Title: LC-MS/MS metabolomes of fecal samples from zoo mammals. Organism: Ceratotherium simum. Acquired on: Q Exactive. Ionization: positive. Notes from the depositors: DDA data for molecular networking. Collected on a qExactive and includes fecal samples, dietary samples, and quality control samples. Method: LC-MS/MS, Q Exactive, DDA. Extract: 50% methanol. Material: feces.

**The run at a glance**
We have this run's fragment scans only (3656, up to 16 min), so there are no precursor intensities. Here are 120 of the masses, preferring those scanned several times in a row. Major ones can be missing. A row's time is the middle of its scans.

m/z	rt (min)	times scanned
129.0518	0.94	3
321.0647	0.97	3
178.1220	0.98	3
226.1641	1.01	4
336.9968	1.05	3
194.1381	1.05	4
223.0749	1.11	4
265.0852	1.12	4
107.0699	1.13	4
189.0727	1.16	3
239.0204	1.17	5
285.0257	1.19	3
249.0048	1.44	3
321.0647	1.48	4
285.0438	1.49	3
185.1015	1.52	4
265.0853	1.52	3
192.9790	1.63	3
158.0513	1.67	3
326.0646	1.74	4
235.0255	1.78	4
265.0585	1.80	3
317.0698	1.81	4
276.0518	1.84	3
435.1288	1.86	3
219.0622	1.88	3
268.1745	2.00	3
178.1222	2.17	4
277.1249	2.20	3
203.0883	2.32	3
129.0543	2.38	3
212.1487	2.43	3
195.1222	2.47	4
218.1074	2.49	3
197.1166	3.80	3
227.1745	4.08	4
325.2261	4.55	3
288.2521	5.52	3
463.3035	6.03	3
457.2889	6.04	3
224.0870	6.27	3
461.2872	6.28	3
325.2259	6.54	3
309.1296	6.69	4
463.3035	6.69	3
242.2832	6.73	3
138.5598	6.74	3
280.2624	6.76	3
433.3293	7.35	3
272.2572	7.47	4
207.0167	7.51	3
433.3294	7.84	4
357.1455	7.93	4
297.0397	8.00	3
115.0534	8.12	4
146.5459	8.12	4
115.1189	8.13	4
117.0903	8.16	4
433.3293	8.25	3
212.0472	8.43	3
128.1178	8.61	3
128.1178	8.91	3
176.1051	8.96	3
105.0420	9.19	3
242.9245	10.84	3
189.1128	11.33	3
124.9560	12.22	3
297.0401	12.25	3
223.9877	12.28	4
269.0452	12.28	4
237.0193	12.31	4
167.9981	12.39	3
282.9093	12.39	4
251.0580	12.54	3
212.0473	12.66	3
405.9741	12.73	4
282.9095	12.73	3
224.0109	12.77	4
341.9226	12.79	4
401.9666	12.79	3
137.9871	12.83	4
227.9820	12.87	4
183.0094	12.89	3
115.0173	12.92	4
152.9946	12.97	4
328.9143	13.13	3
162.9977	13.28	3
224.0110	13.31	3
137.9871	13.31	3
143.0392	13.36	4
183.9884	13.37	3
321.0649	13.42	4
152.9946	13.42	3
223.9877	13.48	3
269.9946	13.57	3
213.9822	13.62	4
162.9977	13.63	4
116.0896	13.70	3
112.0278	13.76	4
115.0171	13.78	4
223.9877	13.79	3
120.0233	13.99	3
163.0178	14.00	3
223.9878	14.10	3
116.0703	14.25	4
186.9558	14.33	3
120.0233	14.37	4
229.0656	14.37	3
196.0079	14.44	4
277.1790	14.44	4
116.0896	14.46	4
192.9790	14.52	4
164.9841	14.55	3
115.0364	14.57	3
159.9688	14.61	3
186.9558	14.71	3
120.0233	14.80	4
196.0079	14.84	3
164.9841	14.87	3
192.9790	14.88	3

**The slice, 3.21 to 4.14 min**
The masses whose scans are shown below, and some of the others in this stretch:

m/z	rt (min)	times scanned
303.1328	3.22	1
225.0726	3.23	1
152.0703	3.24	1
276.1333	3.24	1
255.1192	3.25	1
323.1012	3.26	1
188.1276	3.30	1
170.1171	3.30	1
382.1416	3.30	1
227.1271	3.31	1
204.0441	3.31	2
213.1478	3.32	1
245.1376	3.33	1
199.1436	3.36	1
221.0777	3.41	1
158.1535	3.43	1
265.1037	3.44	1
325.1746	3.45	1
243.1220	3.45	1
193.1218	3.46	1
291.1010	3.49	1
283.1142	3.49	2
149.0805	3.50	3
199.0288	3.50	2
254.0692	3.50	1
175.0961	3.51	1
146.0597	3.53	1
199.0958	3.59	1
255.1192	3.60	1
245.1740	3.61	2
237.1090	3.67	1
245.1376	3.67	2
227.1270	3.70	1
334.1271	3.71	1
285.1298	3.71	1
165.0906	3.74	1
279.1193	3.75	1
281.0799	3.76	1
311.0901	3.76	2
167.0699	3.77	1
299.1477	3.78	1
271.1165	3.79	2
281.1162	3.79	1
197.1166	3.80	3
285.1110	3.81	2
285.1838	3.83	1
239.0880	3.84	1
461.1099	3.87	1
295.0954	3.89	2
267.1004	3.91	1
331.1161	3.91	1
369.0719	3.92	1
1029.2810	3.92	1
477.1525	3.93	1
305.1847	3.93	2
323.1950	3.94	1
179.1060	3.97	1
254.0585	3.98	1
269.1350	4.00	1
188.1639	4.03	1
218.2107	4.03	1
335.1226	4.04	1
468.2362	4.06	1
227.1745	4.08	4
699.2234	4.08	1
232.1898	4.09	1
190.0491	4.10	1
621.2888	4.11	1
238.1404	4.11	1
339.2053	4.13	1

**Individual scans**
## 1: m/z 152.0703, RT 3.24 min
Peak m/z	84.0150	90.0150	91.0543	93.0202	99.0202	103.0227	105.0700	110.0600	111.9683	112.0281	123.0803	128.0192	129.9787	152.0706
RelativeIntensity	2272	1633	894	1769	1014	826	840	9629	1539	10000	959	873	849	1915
The ion is C8H10NO2+. Possibly formed in the source.

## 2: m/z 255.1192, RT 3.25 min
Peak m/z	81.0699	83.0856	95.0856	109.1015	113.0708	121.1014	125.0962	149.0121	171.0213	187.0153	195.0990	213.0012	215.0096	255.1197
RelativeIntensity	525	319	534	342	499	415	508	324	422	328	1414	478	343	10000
Best ion formula, uncertain: C11H20NaO5+. This ion alone may not settle the call. (p = 0.54).
Peak assignments: 81.0699 = C6H9+ (C5H11NaO5 lost) | 83.0856 = C6H11+ (C5H9NaO5 lost) | 95.0856 = C7H11+ (C4H9NaO5 lost) | 109.1015 = C8H13+ (C3H7NaO5 lost) | 121.1014 = C9H13+ | 125.0962 = C8H13O+ (C3H7NaO4 lost) | 195.0990 = C9H16NaO3+ (C2H4O2 lost) | 255.1197 = C11H20NaO5+ (precursor)

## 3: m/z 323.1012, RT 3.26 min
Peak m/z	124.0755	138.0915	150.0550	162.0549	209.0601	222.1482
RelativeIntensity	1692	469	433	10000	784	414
Best ion formula, uncertain: C18H15N2O4+. (p = 0.75).
Peak assignments: 150.0550 = C8H8NO2+ (C10H7NO2 lost) | 162.0549 = C9H8NO2+ (C9H7NO2 lost) | 209.0601 = C14H9O2+ (C4H6N2O2 lost)

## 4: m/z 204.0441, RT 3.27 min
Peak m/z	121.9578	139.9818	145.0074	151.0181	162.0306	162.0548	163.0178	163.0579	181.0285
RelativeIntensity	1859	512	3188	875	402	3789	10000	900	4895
Best ion formula, uncertain: C14H6NO+. Possibly formed in the source.

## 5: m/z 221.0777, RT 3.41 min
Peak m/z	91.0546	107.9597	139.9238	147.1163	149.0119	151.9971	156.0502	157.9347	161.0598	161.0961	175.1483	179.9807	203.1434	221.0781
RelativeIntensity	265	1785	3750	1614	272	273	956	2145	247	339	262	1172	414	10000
Best ion formula, uncertain: C10H14NaO4+. This scan alone may not settle the call. Much of the strong signal is not assigned to this ion.

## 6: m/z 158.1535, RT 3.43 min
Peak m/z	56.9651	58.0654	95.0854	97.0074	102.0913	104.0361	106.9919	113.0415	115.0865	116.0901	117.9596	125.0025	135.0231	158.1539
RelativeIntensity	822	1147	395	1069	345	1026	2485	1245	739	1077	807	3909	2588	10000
Best ion formula, uncertain: C9H20NO+. The call may need more than this one scan.

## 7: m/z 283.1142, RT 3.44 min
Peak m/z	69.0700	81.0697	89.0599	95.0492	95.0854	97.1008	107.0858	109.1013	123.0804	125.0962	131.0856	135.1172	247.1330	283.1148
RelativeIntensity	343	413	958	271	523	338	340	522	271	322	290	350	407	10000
Best ion formula, uncertain: C12H20NaO6+. This scan alone may not settle the call. (p = 0.84).
Peak assignments: 69.0700 = C5H9+ | 81.0697 = C6H9+ | 89.0599 = C4H9O2+ (C8H11NaO4 lost) | 95.0492 = C6H7O+ (C6H13NaO5 lost) | 95.0854 = C7H11+ (C5H9NaO6 lost) | 97.1008 = C7H13+ (C5H7NaO6 lost) | 107.0858 = C8H11+ (C4H9NaO6 lost) | 109.1013 = C8H13+ (C4H7NaO6 lost) | 123.0804 = C8H11O+ (C4H9NaO5 lost) | 125.0962 = C8H13O+ (C4H7NaO5 lost) | 131.0856 = C10H11+ | 135.1172 = C10H15+ (C2H5NaO6 lost) | 283.1148 = C12H20NaO6+ (precursor)

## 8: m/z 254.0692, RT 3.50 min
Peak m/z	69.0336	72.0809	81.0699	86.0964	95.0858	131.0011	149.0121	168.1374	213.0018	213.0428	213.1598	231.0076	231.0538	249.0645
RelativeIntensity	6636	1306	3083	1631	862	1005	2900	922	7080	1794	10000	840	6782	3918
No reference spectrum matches. No confident formula. Low-mass fragments fit 95.0858 C7H11+, 86.0964 C5H12N+, 81.0699 C6H9+, 72.0809 C4H10N+, 69.0336 C4H5O+. Possible markers: 86.0964 (leucine or isoleucine immonium).

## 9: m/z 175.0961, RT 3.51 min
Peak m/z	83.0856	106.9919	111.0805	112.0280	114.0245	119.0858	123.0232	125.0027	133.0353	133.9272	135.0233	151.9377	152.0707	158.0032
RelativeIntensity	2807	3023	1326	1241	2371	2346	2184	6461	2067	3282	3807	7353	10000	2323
The ion is C8H15O4+. This scan alone may not settle the call. Much of the strong signal is not assigned to this ion.

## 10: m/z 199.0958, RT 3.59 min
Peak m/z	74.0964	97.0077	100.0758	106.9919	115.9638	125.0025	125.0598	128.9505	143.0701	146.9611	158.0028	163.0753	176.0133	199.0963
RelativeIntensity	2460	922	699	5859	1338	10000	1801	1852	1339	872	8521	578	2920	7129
Best ion formula, uncertain: C10H15O4+. This ion alone may not settle the call. Much of the strong signal is not assigned to this ion.

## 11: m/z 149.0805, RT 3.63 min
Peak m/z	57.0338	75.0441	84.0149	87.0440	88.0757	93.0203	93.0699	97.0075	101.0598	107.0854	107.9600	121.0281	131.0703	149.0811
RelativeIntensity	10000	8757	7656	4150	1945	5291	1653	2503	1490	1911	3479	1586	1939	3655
The ion is C6H13O4+.

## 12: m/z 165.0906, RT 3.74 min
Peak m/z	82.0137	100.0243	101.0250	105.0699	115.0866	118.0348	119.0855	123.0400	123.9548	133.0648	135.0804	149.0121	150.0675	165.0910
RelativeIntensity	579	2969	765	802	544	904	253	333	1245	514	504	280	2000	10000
The ion is C10H13O2+. This scan alone may not settle the call.

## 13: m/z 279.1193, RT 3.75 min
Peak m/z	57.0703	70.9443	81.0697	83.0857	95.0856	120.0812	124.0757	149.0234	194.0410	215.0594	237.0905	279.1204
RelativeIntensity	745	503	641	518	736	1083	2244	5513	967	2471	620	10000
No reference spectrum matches. No confident formula. Low-mass fragments fit 95.0856 C7H11+, 83.0857 C6H11+, 81.0697 C6H9+, 57.0703 C4H9+.

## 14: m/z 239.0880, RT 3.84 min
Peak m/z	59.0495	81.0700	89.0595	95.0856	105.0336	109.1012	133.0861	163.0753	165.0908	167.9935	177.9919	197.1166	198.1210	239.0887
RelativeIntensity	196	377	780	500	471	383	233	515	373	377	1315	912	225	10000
Best ion formula, uncertain: C10H16NaO5+. This ion alone may not settle the call. (p = 0.86).
Peak assignments: 59.0495 = C3H7O+ (C7H9NaO4 lost) | 81.0700 = C6H9+ (C4H7NaO5 lost) | 89.0595 = C4H9O2+ (C6H7NaO3 lost) | 95.0856 = C7H11+ (C3H5NaO5 lost) | 105.0336 = C7H5O+ | 109.1012 = C8H13+ (C2H3NaO5 lost) | 133.0861 = C6H13O3+ (C4H3NaO2 lost) | 163.0753 = C10H11O2+ | 165.0908 = C10H13O2+ | 239.0887 = C10H16NaO5+ (precursor)

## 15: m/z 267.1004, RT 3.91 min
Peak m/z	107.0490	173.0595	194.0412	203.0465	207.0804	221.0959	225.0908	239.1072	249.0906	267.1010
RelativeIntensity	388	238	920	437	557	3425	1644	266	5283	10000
The ion is C17H15O3+. (p = 1.00).
Peak assignments: 107.0490 = C7H7O+ (C10H8O2 lost) | 173.0595 = C11H9O2+ (C6H6O lost) | 207.0804 = C15H11O+ (C2H4O2 lost) | 221.0959 = C16H13O+ (CH2O2 lost) | 225.0908 = C15H13O2+ (C2H2O lost) | 239.1072 = C16H15O2+ (CO lost) | 249.0906 = C17H13O2+ (H2O lost) | 267.1010 = C17H15O3+ (precursor)

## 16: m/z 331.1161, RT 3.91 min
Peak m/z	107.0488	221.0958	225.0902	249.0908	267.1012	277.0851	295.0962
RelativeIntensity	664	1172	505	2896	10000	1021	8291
C18H19O6+; most likely C18H18O6 as [M+H]+. No structure assigned. (p = 0.90).
Peak assignments: 107.0488 = C7H7O+ | 221.0958 = C16H13O+ (C2H6O5 lost) | 225.0902 = C15H13O2+ (C3H6O4 lost) | 249.0908 = C17H13O2+ | 267.1012 = C17H15O3+ (CH2O2 + H2O lost) | 277.0851 = C18H13O3+ (3 H2O lost) | 295.0962 = C18H15O4+ (2 H2O lost)
Possible structures for C18H18O6 [M+H]+ (probability): O=C(O)CCc1ccc(O)c(-c2cc(CCC(=O)O)ccc2O)c1 0.26 | O=C(O)CCc1ccc(Oc2cc(CCC(=O)O)ccc2O)cc1 0.08 | not listed 0.66

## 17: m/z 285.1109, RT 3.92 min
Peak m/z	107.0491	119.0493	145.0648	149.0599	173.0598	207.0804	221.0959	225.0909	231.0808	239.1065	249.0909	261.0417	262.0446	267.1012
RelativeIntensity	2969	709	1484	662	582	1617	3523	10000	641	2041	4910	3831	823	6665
The ion is C17H17O4+. (p = 1.00).
Peak assignments: 107.0491 = C7H7O+ (C10H10O3 lost) | 119.0493 = C8H7O+ (C9H10O3 lost) | 145.0648 = C10H9O+ (C7H8O3 lost) | 149.0599 = C9H9O2+ (C8H8O2 lost) | 173.0598 = C11H9O2+ (C6H8O2 lost) | 207.0804 = C15H11O+ (C2H6O3 lost) | 221.0959 = C16H13O+ (CH2O2 + H2O lost) | 225.0909 = C15H13O2+ (C2H4O2 lost) | 231.0808 = C17H11O+ (3 H2O lost) | 239.1065 = C16H15O2+ (CH2O2 lost) | 249.0909 = C17H13O2+ (2 H2O lost) | 267.1012 = C17H15O3+ (H2O lost)

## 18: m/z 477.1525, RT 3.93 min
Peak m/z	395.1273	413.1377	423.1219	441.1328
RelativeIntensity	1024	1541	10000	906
The ion is C27H25O8+. (p = 0.92).
Peak assignments: 395.1273 = C26H19O4+ | 413.1377 = C26H21O5+ (CH2O2 + H2O lost) | 423.1219 = C27H19O5+ (3 H2O lost) | 441.1328 = C27H21O6+ (2 H2O lost)

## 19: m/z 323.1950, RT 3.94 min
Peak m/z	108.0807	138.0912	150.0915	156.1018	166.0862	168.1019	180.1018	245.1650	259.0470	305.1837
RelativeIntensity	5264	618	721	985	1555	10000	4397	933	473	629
Best ion formula, uncertain: C17H27N2O4+. (p = 0.64).
Peak assignments: 108.0807 = C7H10N+ | 138.0912 = C8H12NO+ (C9H15NO3 lost) | 150.0915 = C9H12NO+ (C8H15NO3 lost) | 156.1018 = C8H14NO2+ (C9H13NO2 lost) | 166.0862 = C9H12NO2+ (C8H15NO2 lost) | 168.1019 = C9H14NO2+ (C8H13NO2 lost) | 180.1018 = C10H14NO2+ (C7H13NO2 lost) | 245.1650 = C15H21N2O+ (C2H6O3 lost)

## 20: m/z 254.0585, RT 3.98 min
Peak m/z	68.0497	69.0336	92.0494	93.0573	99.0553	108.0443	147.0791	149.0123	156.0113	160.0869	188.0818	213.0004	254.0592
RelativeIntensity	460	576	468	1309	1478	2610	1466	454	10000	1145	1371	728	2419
C10H12N3O3S+; most likely C10H11N3O3S as [M+H]+. No structure assigned. (p = 0.99).
Peak assignments: 68.0497 = C4H6N+ (C6H6N2O3S lost) | 69.0336 = C4H5O+ (C6H7N3O2S lost) | 92.0494 = C6H6N+ (C4H6N2O3S lost) | 93.0573 = C6H7N+• | 99.0553 = C4H7N2O+ (C6H5NO2S lost) | 108.0443 = C6H6NO+ (C4H6N2O2S lost) | 147.0791 = C8H9N3+• | 156.0113 = C6H6NO2S+ (C4H6N2O lost) | 160.0869 = C9H10N3+ (CH2O3S lost) | 188.0818 = C10H10N3O+ (H2O2S lost) | 254.0592 = C10H12N3O3S+ (precursor)

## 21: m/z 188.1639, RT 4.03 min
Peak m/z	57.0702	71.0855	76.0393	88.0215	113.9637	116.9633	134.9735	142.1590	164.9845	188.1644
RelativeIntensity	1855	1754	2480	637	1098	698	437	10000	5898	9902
C10H22NO2+; most likely C10H21NO2 as [M+H]+. No structure assigned. (p = 0.99).
Peak assignments: 57.0702 = C4H9+ (C6H13NO2 lost) | 71.0855 = C5H11+ (C5H11NO2 lost) | 76.0393 = C2H6NO2+ (C8H16 lost) | 142.1590 = C9H20N+ (CH2O2 lost) | 188.1644 = C10H22NO2+ (precursor)
Possible structures for C10H21NO2 [M+H]+ (probability): 2-(octylamino)acetic acid, CCCCCCCCNCC(=O)O 0.24 | not listed 0.76

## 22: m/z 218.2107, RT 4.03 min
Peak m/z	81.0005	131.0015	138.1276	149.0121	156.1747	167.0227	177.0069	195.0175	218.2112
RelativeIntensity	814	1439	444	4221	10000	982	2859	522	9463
C12H28NO2+; most likely C12H27NO2 as [M+H]+. No structure assigned. (p = 0.98). Class: Organonitrogen compounds.
Peak assignments: 138.1276 = C9H16N+ | 156.1747 = C10H22N+ (C2H6O2 lost) | 218.2112 = C12H28NO2+ (precursor)
Possible structures for C12H27NO2 [M+H]+ (probability): 2-[2-(octylamino)ethoxy]ethanol, CCCCCCCCNCCOCCO 0.29 | not listed 0.71

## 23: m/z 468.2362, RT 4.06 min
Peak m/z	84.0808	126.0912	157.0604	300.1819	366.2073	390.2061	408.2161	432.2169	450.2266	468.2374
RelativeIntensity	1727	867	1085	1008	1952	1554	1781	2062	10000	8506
The ion is C27H34NO6+. (p = 0.96).
Peak assignments: 84.0808 = C5H10N+ | 126.0912 = C7H12NO+ | 366.2073 = C23H28NO3+ (C4H6O3 lost) | 390.2061 = C25H28NO3+ (C2H6O3 lost) | 408.2161 = C25H30NO4+ (C2H4O2 lost) | 432.2169 = C27H30NO4+ (2 H2O lost) | 450.2266 = C27H32NO5+ (H2O lost) | 468.2374 = C27H34NO6+ (precursor)

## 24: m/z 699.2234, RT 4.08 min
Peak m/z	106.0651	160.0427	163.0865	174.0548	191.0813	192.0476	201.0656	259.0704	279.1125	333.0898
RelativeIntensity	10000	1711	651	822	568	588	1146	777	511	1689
The ion is C32H39N6O8S2+. (p = 0.99). Class: Peptidomimetics.
Peak assignments: 106.0651 = C7H8N+ | 160.0427 = C6H10NO2S+ | 163.0865 = C9H11N2O+ | 174.0548 = C10H8NO2+ | 191.0813 = C10H11N2O2+ | 192.0476 = C10H10NOS+

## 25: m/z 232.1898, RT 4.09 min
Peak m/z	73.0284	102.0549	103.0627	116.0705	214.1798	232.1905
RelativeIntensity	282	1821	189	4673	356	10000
C12H26NO3+; most likely C12H25NO3 as [M+H]+. No structure assigned. (p = 0.88).
Peak assignments: 73.0284 = C3H5O2+ (C9H21NO lost) | 102.0549 = C4H8NO2+ (C8H18O lost) | 116.0705 = C5H10NO2+ (C7H16O lost) | 214.1798 = C12H24NO2+ (H2O lost) | 232.1905 = C12H26NO3+ (precursor)

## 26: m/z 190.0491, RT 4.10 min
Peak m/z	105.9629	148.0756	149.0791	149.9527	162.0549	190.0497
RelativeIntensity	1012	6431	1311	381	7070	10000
Tentatively Kynurenic acid, O=C(O)c1cc(=O)c2ccccc2[nH]1 (C10H7NO3, [M+H]+).

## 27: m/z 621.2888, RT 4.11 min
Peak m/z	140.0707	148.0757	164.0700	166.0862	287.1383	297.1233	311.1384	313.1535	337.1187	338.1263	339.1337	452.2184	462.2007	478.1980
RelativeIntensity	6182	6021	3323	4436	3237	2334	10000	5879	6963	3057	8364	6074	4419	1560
C33H41N4O8+; most likely C33H40N4O8 as [M+H]+. No structure assigned. (p = 0.95). Class: Tetrapyrroles and derivatives.
Peak assignments: 140.0707 = C7H10NO2+ | 148.0757 = C9H10NO+ | 164.0700 = C9H10NO2+ | 166.0862 = C9H12NO2+ | 287.1383 = C16H19N2O3+ | 297.1233 = C17H17N2O3+ | 311.1384 = C18H19N2O3+ | 337.1187 = C19H17N2O4+ | 338.1263 = C19H18N2O4+• | 339.1337 = C19H19N2O4+ | 452.2184 = C25H30N3O5+ (C8H11NO3 lost) | 462.2007 = C26H28N3O5+ (C7H13NO3 lost) | 478.1980 = C26H28N3O6+ (C7H13NO2 lost)

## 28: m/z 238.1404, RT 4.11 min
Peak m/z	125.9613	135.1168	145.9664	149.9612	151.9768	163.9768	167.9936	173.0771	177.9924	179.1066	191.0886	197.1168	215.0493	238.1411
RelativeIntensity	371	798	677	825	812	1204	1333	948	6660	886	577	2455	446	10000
The ion is C11H21NNaO3+. This ion alone may not settle the call.

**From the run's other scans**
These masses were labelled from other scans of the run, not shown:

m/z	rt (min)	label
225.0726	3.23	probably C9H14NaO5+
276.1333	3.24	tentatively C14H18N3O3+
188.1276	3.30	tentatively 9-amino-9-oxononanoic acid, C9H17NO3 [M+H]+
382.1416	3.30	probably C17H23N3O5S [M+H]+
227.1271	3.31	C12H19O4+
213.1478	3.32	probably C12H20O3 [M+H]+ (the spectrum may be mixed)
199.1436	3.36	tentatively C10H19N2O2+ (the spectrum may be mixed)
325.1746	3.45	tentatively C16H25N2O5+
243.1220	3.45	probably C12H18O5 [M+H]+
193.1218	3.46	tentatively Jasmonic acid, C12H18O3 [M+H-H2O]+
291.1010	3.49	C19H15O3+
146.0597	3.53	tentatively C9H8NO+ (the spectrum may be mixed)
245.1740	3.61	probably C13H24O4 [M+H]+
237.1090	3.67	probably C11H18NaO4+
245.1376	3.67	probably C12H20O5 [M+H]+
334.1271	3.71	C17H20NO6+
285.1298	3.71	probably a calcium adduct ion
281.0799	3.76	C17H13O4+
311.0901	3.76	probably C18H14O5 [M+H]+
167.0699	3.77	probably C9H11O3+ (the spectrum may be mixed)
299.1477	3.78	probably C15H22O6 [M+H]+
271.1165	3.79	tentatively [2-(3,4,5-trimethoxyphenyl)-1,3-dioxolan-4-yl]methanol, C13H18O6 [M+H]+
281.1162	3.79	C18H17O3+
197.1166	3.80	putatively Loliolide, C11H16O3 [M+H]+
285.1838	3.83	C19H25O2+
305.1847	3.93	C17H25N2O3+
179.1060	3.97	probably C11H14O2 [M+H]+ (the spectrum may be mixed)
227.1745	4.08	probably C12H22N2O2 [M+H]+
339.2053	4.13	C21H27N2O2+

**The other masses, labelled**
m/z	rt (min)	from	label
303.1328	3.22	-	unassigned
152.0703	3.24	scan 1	probably C8H10NO2+
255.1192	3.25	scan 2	tentatively C11H20NaO5+
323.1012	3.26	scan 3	tentatively C18H15N2O4+
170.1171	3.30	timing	probably [M+H-H2O]+ of the molecule that gives 188.1276 (tentatively 9-amino-9-oxononanoic acid)
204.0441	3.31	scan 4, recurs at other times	tentatively C14H6NO+ (perhaps background, or a peak's tail)
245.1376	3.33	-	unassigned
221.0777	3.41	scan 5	tentatively C10H14NaO4+ (the spectrum may be mixed)
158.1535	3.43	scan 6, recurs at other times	tentatively C9H20NO+ (perhaps background, or a peak's tail)
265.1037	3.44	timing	probably [M+Na]+ of the molecule that gives 243.1220 (C12H18O5)
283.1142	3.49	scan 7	tentatively C12H20NaO6+
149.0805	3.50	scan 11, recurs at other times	probably C6H13O4+ (perhaps background, or a peak's tail)
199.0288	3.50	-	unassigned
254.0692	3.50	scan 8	unassigned
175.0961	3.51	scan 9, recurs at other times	probably C8H15O4+ (the spectrum may be mixed) (perhaps background, or a peak's tail)
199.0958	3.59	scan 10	tentatively C10H15O4+ (the spectrum may be mixed)
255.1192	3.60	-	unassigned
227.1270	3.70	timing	probably [M+H-H2O]+ of the molecule that gives 245.1376 (C12H20O5)
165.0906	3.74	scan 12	probably C10H13O2+
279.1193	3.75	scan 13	unassigned
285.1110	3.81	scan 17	C17H17O4+
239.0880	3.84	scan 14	tentatively C10H16NaO5+
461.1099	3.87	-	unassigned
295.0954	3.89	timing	probably [M+H-2H2O]+ of the molecule that gives 331.1161 (C18H18O6)
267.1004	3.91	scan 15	C17H15O3+
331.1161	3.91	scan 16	probably C18H18O6 [M+H]+
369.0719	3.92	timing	probably [M+K]+ of the molecule that gives 331.1161 (C18H18O6)
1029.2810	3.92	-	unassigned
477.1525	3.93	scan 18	C27H25O8+
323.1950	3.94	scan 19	tentatively C17H27N2O4+
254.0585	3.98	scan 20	probably C10H11N3O3S [M+H]+
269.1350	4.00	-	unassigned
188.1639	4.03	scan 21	probably C10H21NO2 [M+H]+
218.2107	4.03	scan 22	probably C12H27NO2 [M+H]+
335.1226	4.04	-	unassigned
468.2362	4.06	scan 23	C27H34NO6+
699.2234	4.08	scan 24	C32H39N6O8S2+
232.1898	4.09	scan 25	probably C12H25NO3 [M+H]+
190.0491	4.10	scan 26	tentatively Kynurenic acid, C10H7NO3 [M+H]+
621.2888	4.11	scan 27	probably C33H40N4O8 [M+H]+
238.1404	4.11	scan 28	probably C11H21NNaO3+

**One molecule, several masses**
- At 3.30 min, 2 masses probably come from one molecule, tentatively 9-amino-9-oxononanoic acid (C9H17NO3): 188.1276 [M+H]+ and 170.1171 [M+H-H2O]+.
- At 3.45 min, 2 masses probably come from one molecule, C12H18O5: 243.1220 [M+H]+ and 265.1037 [M+Na]+.
- At 3.67 min, 2 masses probably come from one molecule, C12H20O5: 245.1376 [M+H]+ and 227.1270 [M+H-H2O]+.
- At 3.91 min, 3 masses probably come from one molecule, C18H18O6: 331.1161 [M+H]+, 369.0719 [M+K]+ and 295.0954 [M+H-2H2O]+.